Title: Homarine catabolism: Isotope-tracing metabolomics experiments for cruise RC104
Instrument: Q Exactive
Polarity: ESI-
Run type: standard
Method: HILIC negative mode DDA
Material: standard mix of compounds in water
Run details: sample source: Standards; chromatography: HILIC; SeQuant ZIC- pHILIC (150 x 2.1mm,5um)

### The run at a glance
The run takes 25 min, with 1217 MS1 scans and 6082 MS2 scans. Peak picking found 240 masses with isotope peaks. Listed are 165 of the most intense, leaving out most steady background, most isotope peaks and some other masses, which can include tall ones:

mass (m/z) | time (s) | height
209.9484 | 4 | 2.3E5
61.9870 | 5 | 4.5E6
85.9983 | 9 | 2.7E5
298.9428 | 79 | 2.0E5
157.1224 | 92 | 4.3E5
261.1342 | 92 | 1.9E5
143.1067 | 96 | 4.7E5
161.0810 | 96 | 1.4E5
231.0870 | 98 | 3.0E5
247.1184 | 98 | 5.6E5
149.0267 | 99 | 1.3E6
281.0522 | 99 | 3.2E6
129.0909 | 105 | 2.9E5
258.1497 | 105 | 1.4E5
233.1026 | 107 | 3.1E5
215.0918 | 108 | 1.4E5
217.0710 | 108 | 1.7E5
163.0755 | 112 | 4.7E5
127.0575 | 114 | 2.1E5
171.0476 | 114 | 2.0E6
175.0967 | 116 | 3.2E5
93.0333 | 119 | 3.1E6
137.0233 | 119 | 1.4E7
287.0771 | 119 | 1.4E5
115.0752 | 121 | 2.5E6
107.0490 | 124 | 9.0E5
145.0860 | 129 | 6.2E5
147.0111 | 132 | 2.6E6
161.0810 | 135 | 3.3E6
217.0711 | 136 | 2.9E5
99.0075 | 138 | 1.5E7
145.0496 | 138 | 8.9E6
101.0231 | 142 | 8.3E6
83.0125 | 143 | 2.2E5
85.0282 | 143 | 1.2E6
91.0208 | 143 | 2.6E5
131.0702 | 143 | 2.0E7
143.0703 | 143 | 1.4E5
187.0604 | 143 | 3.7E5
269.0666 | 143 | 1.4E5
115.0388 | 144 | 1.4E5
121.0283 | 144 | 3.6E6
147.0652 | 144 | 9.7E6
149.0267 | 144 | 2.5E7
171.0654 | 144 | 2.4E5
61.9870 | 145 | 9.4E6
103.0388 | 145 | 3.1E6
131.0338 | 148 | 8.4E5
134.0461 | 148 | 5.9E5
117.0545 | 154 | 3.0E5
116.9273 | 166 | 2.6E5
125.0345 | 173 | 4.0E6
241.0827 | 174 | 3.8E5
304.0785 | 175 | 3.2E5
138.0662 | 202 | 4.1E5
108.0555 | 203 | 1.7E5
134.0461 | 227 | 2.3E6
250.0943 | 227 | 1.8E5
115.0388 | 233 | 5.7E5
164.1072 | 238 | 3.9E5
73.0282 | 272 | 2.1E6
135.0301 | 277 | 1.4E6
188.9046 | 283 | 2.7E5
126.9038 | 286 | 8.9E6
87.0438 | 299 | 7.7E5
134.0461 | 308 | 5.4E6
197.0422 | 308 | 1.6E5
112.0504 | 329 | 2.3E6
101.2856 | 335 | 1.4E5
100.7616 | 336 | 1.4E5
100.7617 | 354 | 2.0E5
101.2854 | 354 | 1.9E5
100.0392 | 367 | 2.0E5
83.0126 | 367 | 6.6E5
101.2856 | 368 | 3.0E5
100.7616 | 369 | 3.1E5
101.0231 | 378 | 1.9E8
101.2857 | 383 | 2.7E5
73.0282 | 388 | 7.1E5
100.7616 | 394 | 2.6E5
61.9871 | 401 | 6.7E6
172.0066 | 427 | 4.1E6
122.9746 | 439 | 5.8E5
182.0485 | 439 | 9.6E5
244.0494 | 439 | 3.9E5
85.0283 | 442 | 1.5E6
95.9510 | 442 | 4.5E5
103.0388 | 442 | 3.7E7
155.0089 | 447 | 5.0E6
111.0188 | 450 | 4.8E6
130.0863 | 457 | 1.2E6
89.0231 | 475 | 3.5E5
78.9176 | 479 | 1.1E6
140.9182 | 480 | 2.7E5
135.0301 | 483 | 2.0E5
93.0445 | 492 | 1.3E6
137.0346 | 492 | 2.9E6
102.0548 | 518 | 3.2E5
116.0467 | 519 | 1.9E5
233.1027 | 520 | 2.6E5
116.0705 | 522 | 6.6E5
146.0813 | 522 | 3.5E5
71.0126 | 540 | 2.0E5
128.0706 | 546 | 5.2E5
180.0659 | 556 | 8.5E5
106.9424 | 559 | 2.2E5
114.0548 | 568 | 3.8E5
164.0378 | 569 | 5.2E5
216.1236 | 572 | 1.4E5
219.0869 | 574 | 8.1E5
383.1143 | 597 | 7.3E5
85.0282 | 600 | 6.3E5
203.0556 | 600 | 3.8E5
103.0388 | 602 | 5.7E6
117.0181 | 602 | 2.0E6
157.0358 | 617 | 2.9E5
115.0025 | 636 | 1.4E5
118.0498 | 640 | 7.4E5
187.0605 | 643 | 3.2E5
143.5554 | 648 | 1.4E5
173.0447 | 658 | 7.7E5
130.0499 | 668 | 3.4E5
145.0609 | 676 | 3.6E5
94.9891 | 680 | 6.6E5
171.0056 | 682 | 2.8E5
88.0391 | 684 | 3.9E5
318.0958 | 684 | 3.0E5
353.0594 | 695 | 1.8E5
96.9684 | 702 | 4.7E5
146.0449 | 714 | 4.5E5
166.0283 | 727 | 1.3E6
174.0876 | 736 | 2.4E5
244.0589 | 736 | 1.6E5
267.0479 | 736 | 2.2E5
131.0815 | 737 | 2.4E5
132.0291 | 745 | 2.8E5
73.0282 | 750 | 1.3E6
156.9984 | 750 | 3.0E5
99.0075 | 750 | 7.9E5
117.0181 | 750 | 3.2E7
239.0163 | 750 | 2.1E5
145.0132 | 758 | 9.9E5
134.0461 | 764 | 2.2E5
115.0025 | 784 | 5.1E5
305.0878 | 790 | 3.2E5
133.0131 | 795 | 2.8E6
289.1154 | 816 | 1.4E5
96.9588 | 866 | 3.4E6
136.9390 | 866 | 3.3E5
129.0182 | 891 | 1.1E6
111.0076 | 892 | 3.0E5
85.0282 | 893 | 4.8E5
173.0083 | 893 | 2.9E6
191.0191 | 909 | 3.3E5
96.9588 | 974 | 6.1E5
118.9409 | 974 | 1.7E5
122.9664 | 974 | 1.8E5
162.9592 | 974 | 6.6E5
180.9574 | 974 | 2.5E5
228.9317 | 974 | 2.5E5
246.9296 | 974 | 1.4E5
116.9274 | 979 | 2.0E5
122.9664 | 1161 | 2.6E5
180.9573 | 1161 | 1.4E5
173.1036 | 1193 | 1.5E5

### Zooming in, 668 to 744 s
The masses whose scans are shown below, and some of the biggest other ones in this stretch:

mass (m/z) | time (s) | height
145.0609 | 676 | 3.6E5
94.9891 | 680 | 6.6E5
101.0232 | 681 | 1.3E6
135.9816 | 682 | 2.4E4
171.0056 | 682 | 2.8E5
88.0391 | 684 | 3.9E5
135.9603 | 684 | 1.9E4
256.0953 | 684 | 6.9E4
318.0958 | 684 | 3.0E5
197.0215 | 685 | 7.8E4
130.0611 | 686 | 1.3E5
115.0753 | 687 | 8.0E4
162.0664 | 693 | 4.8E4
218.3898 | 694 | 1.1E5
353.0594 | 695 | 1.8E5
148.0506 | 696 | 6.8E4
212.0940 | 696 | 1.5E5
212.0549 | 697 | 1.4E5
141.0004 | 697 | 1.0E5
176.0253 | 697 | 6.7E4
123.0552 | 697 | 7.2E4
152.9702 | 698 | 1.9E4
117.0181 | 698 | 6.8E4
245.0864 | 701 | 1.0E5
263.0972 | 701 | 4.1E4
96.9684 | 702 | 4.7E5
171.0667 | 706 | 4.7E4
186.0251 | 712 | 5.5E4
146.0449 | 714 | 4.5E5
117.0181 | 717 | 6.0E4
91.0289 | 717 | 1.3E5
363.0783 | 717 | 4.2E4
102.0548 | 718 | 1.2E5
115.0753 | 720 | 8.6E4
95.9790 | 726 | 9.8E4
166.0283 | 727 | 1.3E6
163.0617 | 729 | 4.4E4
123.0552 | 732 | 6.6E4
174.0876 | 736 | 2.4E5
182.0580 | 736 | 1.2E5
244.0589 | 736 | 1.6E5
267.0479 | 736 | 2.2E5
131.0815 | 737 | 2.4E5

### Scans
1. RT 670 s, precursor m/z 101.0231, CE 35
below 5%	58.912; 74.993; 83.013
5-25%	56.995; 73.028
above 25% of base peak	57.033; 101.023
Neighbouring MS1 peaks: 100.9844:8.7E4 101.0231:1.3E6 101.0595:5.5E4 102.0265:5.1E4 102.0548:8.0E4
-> Ion formula C4H5O3-; adduct and structure open. Estimated probability 0.92.
Peak assignments: 101.023 = C4H5O3- (precursor) | 83.013 = C4H3O2- (H2O lost) | 73.028 = C3H5O2- (CO lost) | 57.033 = C3H5O- (CO2 lost)

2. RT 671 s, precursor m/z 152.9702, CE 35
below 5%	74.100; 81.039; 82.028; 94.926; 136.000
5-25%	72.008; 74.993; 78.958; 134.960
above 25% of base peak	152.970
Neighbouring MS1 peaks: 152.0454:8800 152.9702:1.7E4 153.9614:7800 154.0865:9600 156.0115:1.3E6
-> Likely inorganic or metal-containing ion. This scan alone may not settle the call. Estimated probability 0.76.

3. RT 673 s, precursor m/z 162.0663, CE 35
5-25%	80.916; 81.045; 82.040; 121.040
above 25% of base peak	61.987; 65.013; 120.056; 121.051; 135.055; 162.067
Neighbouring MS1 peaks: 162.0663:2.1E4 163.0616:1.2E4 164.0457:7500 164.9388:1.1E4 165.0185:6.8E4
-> Losses from the precursor: HCN to 135.055, C2H2O to 120.056.

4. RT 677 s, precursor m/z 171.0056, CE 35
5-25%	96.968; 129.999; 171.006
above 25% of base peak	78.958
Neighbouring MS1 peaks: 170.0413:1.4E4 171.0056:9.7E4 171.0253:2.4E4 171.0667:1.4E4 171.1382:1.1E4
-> Likely formula C3H9O6P ([M-H]-, ion C3H8O6P-). Estimated probability 0.96.
Peak assignments: 171.006 = C3H8O6P- (precursor) | 96.968 = H2O4P- (C3H6O2 lost) | 78.958 = O3P- (C3H8O3 lost)
Chance of each structure for C3H9O6P [M-H]-: 0.27 Glycerol 3-phosphate, O=P(O)(O)OCC(O)CO | 0.23 Glycerol 2-phosphate, O=P(O)(O)OC(CO)CO | 0.50 none of these

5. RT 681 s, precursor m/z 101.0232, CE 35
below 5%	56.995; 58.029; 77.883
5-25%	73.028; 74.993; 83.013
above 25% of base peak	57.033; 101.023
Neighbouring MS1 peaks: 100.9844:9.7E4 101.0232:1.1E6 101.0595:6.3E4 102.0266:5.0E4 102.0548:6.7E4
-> Ion formula C4H5O3-; adduct and structure open. Estimated probability 0.92.
Peak assignments: 101.023 = C4H5O3- (precursor) | 83.013 = C4H3O2- (H2O lost) | 73.028 = C3H5O2- (CO lost) | 57.033 = C3H5O- (CO2 lost)

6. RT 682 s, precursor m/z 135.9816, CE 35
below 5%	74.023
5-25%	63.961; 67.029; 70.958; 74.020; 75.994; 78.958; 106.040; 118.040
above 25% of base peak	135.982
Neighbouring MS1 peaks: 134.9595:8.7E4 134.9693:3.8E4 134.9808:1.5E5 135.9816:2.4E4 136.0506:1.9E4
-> Not annotated. The spectrum may be mixed.

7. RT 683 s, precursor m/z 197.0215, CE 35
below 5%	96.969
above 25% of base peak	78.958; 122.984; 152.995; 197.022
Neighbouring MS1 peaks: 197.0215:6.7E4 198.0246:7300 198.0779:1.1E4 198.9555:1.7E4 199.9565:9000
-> Ion formula C5H10O6P-; adduct and structure open. Estimated probability 1.00.
Peak assignments: 197.022 = C5H10O6P- (precursor) | 152.995 = C3H6O5P- (C2H4O lost) | 122.984 = C2H4O4P- (C3H6O2 lost) | 78.958 = O3P-

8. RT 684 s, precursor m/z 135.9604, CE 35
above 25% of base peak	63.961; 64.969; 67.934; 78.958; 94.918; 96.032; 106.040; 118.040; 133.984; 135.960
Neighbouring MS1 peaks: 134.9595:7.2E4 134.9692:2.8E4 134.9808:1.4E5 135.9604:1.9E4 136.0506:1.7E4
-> Likely inorganic or metal-containing ion. Estimated probability 0.65. The spectrum may be mixed.

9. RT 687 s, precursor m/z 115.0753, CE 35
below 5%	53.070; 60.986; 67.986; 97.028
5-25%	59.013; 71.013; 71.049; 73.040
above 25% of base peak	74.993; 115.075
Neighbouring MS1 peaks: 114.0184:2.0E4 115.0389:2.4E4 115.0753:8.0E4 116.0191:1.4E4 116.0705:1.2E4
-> Losses from the precursor: C4H8 to 59.013. Low-mass fragments fit 73.040 C2H5N2O-, 71.013 C3H3O2-, 59.013 C2H3O2-.

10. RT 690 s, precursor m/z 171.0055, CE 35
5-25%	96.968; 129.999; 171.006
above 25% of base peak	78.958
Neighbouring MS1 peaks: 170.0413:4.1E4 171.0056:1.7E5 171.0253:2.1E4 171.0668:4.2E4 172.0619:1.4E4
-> Likely formula C3H9O6P ([M-H]-, ion C3H8O6P-). Estimated probability 0.92.
Peak assignments: 171.006 = C3H8O6P- (precursor) | 96.968 = H2O4P- (C3H6O2 lost) | 78.958 = O3P- (C3H8O3 lost)
Chance of each structure for C3H9O6P [M-H]-: 0.41 Glycerol 3-phosphate, O=P(O)(O)OCC(O)CO | 0.18 Glycerol 2-phosphate, O=P(O)(O)OC(CO)CO | 0.06 1,1-dihydroxypropan-2-yl dihydrogen phosphate, CC(OP(=O)(O)O)C(O)O | 0.35 none of these

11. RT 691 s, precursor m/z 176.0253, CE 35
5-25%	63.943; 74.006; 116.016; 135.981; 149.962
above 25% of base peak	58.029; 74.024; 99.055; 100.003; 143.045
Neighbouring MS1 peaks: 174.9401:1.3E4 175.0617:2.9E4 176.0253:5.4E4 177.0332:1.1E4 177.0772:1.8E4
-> Low-mass fragments fit 100.003 C3H2NO3-.

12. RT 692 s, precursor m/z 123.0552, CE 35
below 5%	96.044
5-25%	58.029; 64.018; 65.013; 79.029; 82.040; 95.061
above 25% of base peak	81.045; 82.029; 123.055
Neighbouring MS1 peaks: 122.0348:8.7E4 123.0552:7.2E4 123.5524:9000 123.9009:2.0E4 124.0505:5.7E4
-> Losses from the precursor: C2H2O to 81.045. Ranked ion formulas (unconfirmed): C6H7N2O-, score 0.83. The first would be C6H8N2O as [M-H]-. Under C6H7N2O-: assigned ions: 96.044 C5H6NO-, 95.061 C5H7N2-, 82.029 C4H4NO-, 81.045 C4H5N2-, 79.029 C4H3N2-, 65.013 C3HN2-, 64.018 C4H2N-, 58.029 C2H4NO-.

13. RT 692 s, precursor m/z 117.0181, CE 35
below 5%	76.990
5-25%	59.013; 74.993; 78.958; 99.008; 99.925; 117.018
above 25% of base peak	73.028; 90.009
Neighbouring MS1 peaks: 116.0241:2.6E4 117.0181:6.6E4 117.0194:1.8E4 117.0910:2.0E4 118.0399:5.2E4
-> Ion formula probably C4H5O4-. Estimated probability 0.90. The spectrum may be mixed.
Peak assignments: 117.018 = C4H5O4- (precursor) | 99.008 = C4H3O3- (H2O lost) | 73.028 = C3H5O2- (CO2 lost) | 59.013 = C2H3O2- (C2H2O2 lost)

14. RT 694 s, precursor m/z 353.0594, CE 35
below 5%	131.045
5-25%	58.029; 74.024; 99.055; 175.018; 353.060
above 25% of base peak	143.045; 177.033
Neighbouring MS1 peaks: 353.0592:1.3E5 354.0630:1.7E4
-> Tentatively Cys-Gly disulfide, NC(CSSCC(N)C(=O)NCC(=O)O)C(=O)NCC(=O)O or a related isomer (C10H18N4O6S2, [M-H]-). Estimated probability 0.52. Likely class: Carboxylic acids and derivatives.
Peak assignments: 353.060 = C10H17N4O6S2- (precursor) | 177.033 = C5H9N2O3S- | 175.018 = C5H7N2O3S- | 143.045 = C5H7N2O3- | 99.055 = C4H7N2O- | 74.024 = C2H4NO2- | 58.029 = C2H4NO-
Chance of each structure for C10H18N4O6S2 [M-H]-: 0.40 Cys-Gly disulfide, NC(CSSCC(N)C(=O)NCC(=O)O)C(=O)NCC(=O)O | 0.60 none of these

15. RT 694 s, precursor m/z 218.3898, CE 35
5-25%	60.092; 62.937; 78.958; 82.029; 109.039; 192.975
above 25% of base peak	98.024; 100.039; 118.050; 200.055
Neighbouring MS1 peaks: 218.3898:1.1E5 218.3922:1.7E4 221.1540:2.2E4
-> Unassigned.

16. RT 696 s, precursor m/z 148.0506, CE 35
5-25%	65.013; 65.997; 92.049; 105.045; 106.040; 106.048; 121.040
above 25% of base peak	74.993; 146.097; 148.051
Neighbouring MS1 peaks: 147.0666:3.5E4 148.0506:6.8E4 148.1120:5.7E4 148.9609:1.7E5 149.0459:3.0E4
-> Losses from the precursor: HCN to 121.040, C2H2O to 106.040.

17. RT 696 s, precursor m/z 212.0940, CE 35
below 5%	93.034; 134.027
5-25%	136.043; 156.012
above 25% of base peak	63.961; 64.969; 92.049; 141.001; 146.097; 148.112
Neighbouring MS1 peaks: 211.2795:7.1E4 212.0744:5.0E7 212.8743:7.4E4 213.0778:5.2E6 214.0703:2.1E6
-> Low-mass fragments fit 148.112 C10H14N-, 146.097 C10H12N-. The spectrum may be mixed.

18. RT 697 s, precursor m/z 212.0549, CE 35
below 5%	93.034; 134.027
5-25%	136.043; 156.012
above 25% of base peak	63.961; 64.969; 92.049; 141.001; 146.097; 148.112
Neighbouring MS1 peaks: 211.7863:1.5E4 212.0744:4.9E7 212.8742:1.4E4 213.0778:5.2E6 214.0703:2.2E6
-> No confident match or formula. The spectrum may be mixed.

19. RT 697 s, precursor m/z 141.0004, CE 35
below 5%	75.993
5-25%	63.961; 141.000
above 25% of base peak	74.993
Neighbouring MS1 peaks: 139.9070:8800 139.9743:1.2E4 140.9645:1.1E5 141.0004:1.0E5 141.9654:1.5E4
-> Ion formula probably C6H5O2S-. Possibly formed in the source. Much of the strong signal is not assigned to this ion. The spectrum may be mixed.

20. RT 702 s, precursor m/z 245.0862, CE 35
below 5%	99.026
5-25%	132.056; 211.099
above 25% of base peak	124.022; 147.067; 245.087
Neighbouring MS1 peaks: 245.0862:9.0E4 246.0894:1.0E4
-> Likely formula C12H14N4S ([M-H]-, ion C12H13N4S-). Estimated probability 0.88.
Peak assignments: 245.087 = C12H13N4S- (precursor) | 211.099 = C12H11N4- (H2S lost) | 147.067 = C7H7N4- (C5H6S lost) | 132.056 = C7H6N3- | 124.022 = C6H6NS-

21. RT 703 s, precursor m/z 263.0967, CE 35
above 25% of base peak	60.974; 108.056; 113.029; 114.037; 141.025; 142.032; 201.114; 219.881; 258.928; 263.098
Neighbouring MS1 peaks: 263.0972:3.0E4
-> Ranked ion formulas (unconfirmed): C12H15N4OS-, score 0.84. The first would be C12H16N4OS as [M-H]-. Under C12H15N4OS-: assigned ions: 201.114 C11H13N4-, 142.032 C6H8NOS-, 114.037 C5H8NS-, 108.056 C5H6N3-, 60.974 CHOS-.

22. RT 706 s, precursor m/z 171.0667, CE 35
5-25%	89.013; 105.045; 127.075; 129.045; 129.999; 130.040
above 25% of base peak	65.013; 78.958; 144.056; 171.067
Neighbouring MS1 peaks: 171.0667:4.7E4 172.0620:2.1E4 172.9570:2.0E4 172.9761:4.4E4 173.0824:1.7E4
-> Ion formula probably C9H7N4-. The call may need more than this one scan. Estimated probability 0.70.
Peak assignments: 171.067 = C9H7N4- (precursor) | 144.056 = C8H6N3- (HCN lost) | 130.040 = C7H4N3- (C2H3N lost) | 129.045 = C8H5N2- (CH2N2 lost) | 105.045 = C6H5N2- (C3H2N2 lost) | 65.013 = C3HN2-
Chance of each structure for C9H8N4 [M-H]-: 0.13 2-(2-phenylhydrazinyl)propanedinitrile, N#CC(C#N)NNc1ccccc1 | 0.04 CC(CC(C#N)C#N)C(C#N)C#N (in silico) | 0.04 2-ethylpropane-1,1,3,3-tetracarbonitrile, CCC(C(C#N)C#N)C(C#N)C#N | 0.79 none of these

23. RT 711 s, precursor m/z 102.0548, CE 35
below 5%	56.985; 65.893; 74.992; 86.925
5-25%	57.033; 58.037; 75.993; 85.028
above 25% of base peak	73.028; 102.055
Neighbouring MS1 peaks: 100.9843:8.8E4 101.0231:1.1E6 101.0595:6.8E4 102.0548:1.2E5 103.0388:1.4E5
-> Likely formula C4H9NO2 ([M-H]-, ion C4H8NO2-). Estimated probability 0.84.
Peak assignments: 102.055 = C4H8NO2- (precursor) | 85.028 = C4H5O2- (NH3 lost) | 73.028 = C3H5O2- (CH3N lost) | 57.033 = C3H5O- (CH3NO lost)
Chance of each structure for C4H9NO2 [M-H]-: 0.13 3-aminoisobutanoic acid, CC(CN)C(=O)O | 0.87 none of these

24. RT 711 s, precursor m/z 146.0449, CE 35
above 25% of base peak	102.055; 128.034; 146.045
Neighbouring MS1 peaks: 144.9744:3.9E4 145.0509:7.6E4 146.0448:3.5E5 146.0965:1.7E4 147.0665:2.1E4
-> [M-H]- of C5H9NO4; probably glutamic acid, NC(CCC(=O)O)C(=O)O or a near isomer. Estimated probability 0.84.
Peak assignments: 146.045 = C5H8NO4- (precursor) | 128.034 = C5H6NO3- (H2O lost) | 102.055 = C4H8NO2- (CO2 lost)
Chance of each structure for C5H9NO4 [M-H]-: 0.48 glutamic acid, NC(CCC(=O)O)C(=O)O | 0.09 threo-beta-Methylaspartic acid, CC(C(=O)O)C(N)C(=O)O | 0.06 3-Aminopentanedioic acid, NC(CC(=O)O)CC(=O)O | 0.37 none of these

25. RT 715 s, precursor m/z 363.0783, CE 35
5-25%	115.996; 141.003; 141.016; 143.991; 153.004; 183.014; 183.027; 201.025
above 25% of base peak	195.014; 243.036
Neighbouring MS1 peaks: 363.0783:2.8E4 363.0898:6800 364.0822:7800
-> Ranked ion formulas (unconfirmed): C11H15N4O10-, score 0.18.

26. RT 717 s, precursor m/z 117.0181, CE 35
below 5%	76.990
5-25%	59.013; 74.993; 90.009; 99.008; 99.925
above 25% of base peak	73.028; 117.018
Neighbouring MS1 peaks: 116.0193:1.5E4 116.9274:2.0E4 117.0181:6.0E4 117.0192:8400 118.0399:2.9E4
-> Ion formula probably C4H5O4-. Estimated probability 0.90. The spectrum may be mixed.
Peak assignments: 117.018 = C4H5O4- (precursor) | 99.008 = C4H3O3- (H2O lost) | 73.028 = C3H5O2- (CO2 lost) | 59.013 = C2H3O2- (C2H2O2 lost)

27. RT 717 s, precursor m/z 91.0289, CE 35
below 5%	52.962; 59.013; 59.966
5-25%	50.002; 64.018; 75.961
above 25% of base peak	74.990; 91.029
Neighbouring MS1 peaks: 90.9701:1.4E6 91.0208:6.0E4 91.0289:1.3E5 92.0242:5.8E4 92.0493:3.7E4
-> Unknown. The spectrum may be mixed.

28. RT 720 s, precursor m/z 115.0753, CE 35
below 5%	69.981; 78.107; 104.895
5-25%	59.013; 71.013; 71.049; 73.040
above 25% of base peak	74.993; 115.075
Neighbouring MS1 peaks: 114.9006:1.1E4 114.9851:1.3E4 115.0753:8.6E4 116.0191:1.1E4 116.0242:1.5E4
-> Losses from the precursor: C4H8 to 59.013. Low-mass fragments fit 73.040 C2H5N2O-, 71.013 C3H3O2-, 59.013 C2H3O2-.

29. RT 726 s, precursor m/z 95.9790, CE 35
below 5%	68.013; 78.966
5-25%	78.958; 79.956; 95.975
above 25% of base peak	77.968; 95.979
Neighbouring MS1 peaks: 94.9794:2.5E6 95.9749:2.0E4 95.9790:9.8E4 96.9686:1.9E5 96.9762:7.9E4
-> Likely inorganic or metal-containing ion. Estimated probability 0.80.

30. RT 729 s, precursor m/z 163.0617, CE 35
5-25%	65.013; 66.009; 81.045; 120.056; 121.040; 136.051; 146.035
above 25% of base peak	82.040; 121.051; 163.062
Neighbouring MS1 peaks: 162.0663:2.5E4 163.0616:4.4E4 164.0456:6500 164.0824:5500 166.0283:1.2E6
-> Ion formula C7H7N4O-; adduct and structure open. Another ion of the same compound would help confirm this. Estimated probability 0.91.
Peak assignments: 163.062 = C7H7N4O- (precursor) | 146.035 = C7H4N3O- (NH3 lost) | 136.051 = C6H6N3O- (HCN lost) | 121.051 = C5H5N4- (C2H2O lost) | 121.040 = C6H5N2O- (CH2N2 lost) | 120.056 = C6H6N3- (HNCO lost) | 82.040 = C3H4N3- (C4H3NO lost) | 81.045 = C4H5N2- (C3H2N2O lost) | 65.013 = C3HN2- (C4H6N2O lost)

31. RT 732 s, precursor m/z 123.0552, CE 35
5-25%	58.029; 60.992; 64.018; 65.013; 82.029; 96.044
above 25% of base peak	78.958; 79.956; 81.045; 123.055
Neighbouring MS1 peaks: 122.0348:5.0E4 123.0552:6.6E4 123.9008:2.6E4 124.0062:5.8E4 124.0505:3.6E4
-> Likely formula C6H8N2O ([M-H]-, ion C6H7N2O-). Estimated probability 0.97.
Peak assignments: 123.055 = C6H7N2O- (precursor) | 96.044 = C5H6NO- (HCN lost) | 82.029 = C4H4NO- (C2H3N lost) | 81.045 = C4H5N2- (C2H2O lost) | 65.013 = C3HN2- (C3H6O lost) | 64.018 = C4H2N- (C2H5NO lost) | 58.029 = C2H4NO- (C4H3N lost)
Chance of each structure for C6H8N2O [M-H]-: 0.18 N-[(E)-1-cyanoprop-1-en-2-yl]acetamide, CC(=O)NC(C)=CC#N | 0.82 none of these

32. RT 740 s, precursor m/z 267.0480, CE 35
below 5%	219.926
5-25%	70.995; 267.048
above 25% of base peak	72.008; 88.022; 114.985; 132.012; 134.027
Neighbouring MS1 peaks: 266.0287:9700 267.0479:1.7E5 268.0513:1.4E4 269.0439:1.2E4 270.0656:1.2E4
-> Ion formula C8H15N2O4S2-; adduct and structure open. Estimated probability 0.95.
Peak assignments: 267.048 = C8H15N2O4S2- (precursor) | 134.027 = C4H8NO2S- | 132.012 = C4H6NO2S- | 114.985 = C4H3O2S- | 88.022 = C3H6NS- | 72.008 = C2H2NO2- | 70.995 = C3H3S-

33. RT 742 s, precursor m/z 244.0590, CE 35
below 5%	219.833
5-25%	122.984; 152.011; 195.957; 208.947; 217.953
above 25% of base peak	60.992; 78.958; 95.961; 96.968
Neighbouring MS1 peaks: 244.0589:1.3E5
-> Ranked ion formulas (unconfirmed): C6H15NO7P-, score 0.43.

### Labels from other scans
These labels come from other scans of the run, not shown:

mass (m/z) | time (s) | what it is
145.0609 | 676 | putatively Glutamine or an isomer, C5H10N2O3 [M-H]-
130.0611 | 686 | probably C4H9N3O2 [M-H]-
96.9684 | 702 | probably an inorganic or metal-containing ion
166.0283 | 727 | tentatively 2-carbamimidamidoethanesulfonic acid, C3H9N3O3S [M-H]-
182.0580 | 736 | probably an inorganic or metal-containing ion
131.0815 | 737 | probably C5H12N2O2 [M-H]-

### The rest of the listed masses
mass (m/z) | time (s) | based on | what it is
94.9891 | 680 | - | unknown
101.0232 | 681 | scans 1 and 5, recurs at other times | C4H5O3- (perhaps background, or a peak's tail)
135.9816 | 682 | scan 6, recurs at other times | unknown (perhaps background, or a peak's tail)
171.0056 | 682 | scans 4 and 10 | probably C3H9O6P [M-H]-
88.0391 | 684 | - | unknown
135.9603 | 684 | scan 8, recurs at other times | probably an inorganic or metal-containing ion (perhaps background, or a peak's tail)
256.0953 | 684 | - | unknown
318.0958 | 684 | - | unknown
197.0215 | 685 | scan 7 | C5H10O6P-
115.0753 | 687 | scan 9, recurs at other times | unknown (perhaps background, or a peak's tail)
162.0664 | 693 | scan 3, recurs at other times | unknown (perhaps background, or a peak's tail)
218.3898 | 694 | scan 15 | unknown
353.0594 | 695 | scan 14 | tentatively Cys-Gly disulfide or an isomer, C10H18N4O6S2 [M-H]-
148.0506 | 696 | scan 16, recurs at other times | unknown (perhaps background, or a peak's tail)
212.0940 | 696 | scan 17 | unknown
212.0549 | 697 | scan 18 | unknown
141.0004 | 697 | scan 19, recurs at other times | tentatively C6H5O2S- (the spectrum may be mixed) (perhaps background, or a peak's tail)
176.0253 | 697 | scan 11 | unknown
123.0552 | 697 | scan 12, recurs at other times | unknown (perhaps background, or a peak's tail)
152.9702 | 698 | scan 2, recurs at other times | probably an inorganic or metal-containing ion (perhaps background, or a peak's tail)
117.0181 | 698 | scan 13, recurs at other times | tentatively C4H5O4- (the spectrum may be mixed) (perhaps background, or a peak's tail)
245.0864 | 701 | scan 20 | probably C12H14N4S [M-H]-
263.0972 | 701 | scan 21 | unknown
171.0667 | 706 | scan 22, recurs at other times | tentatively C9H7N4- (perhaps background, or a peak's tail)
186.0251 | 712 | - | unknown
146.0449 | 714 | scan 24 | likely glutamic acid or an isomer, C5H9NO4 [M-H]-
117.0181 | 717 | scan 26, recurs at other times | tentatively C4H5O4- (the spectrum may be mixed) (perhaps background, or a peak's tail)
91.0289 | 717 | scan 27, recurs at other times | unknown (perhaps background, or a peak's tail)
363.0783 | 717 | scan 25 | unknown
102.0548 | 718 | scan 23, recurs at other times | probably C4H9NO2 [M-H]- (perhaps background, or a peak's tail)
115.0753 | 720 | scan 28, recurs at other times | unknown (perhaps background, or a peak's tail)
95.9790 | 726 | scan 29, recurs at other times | probably an inorganic or metal-containing ion (perhaps background, or a peak's tail)
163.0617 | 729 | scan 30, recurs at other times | probably C7H7N4O- (perhaps background, or a peak's tail)
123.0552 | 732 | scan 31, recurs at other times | probably C6H8N2O [M-H]- (perhaps background, or a peak's tail)
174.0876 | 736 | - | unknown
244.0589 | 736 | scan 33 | unknown
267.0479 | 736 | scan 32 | C8H15N2O4S2-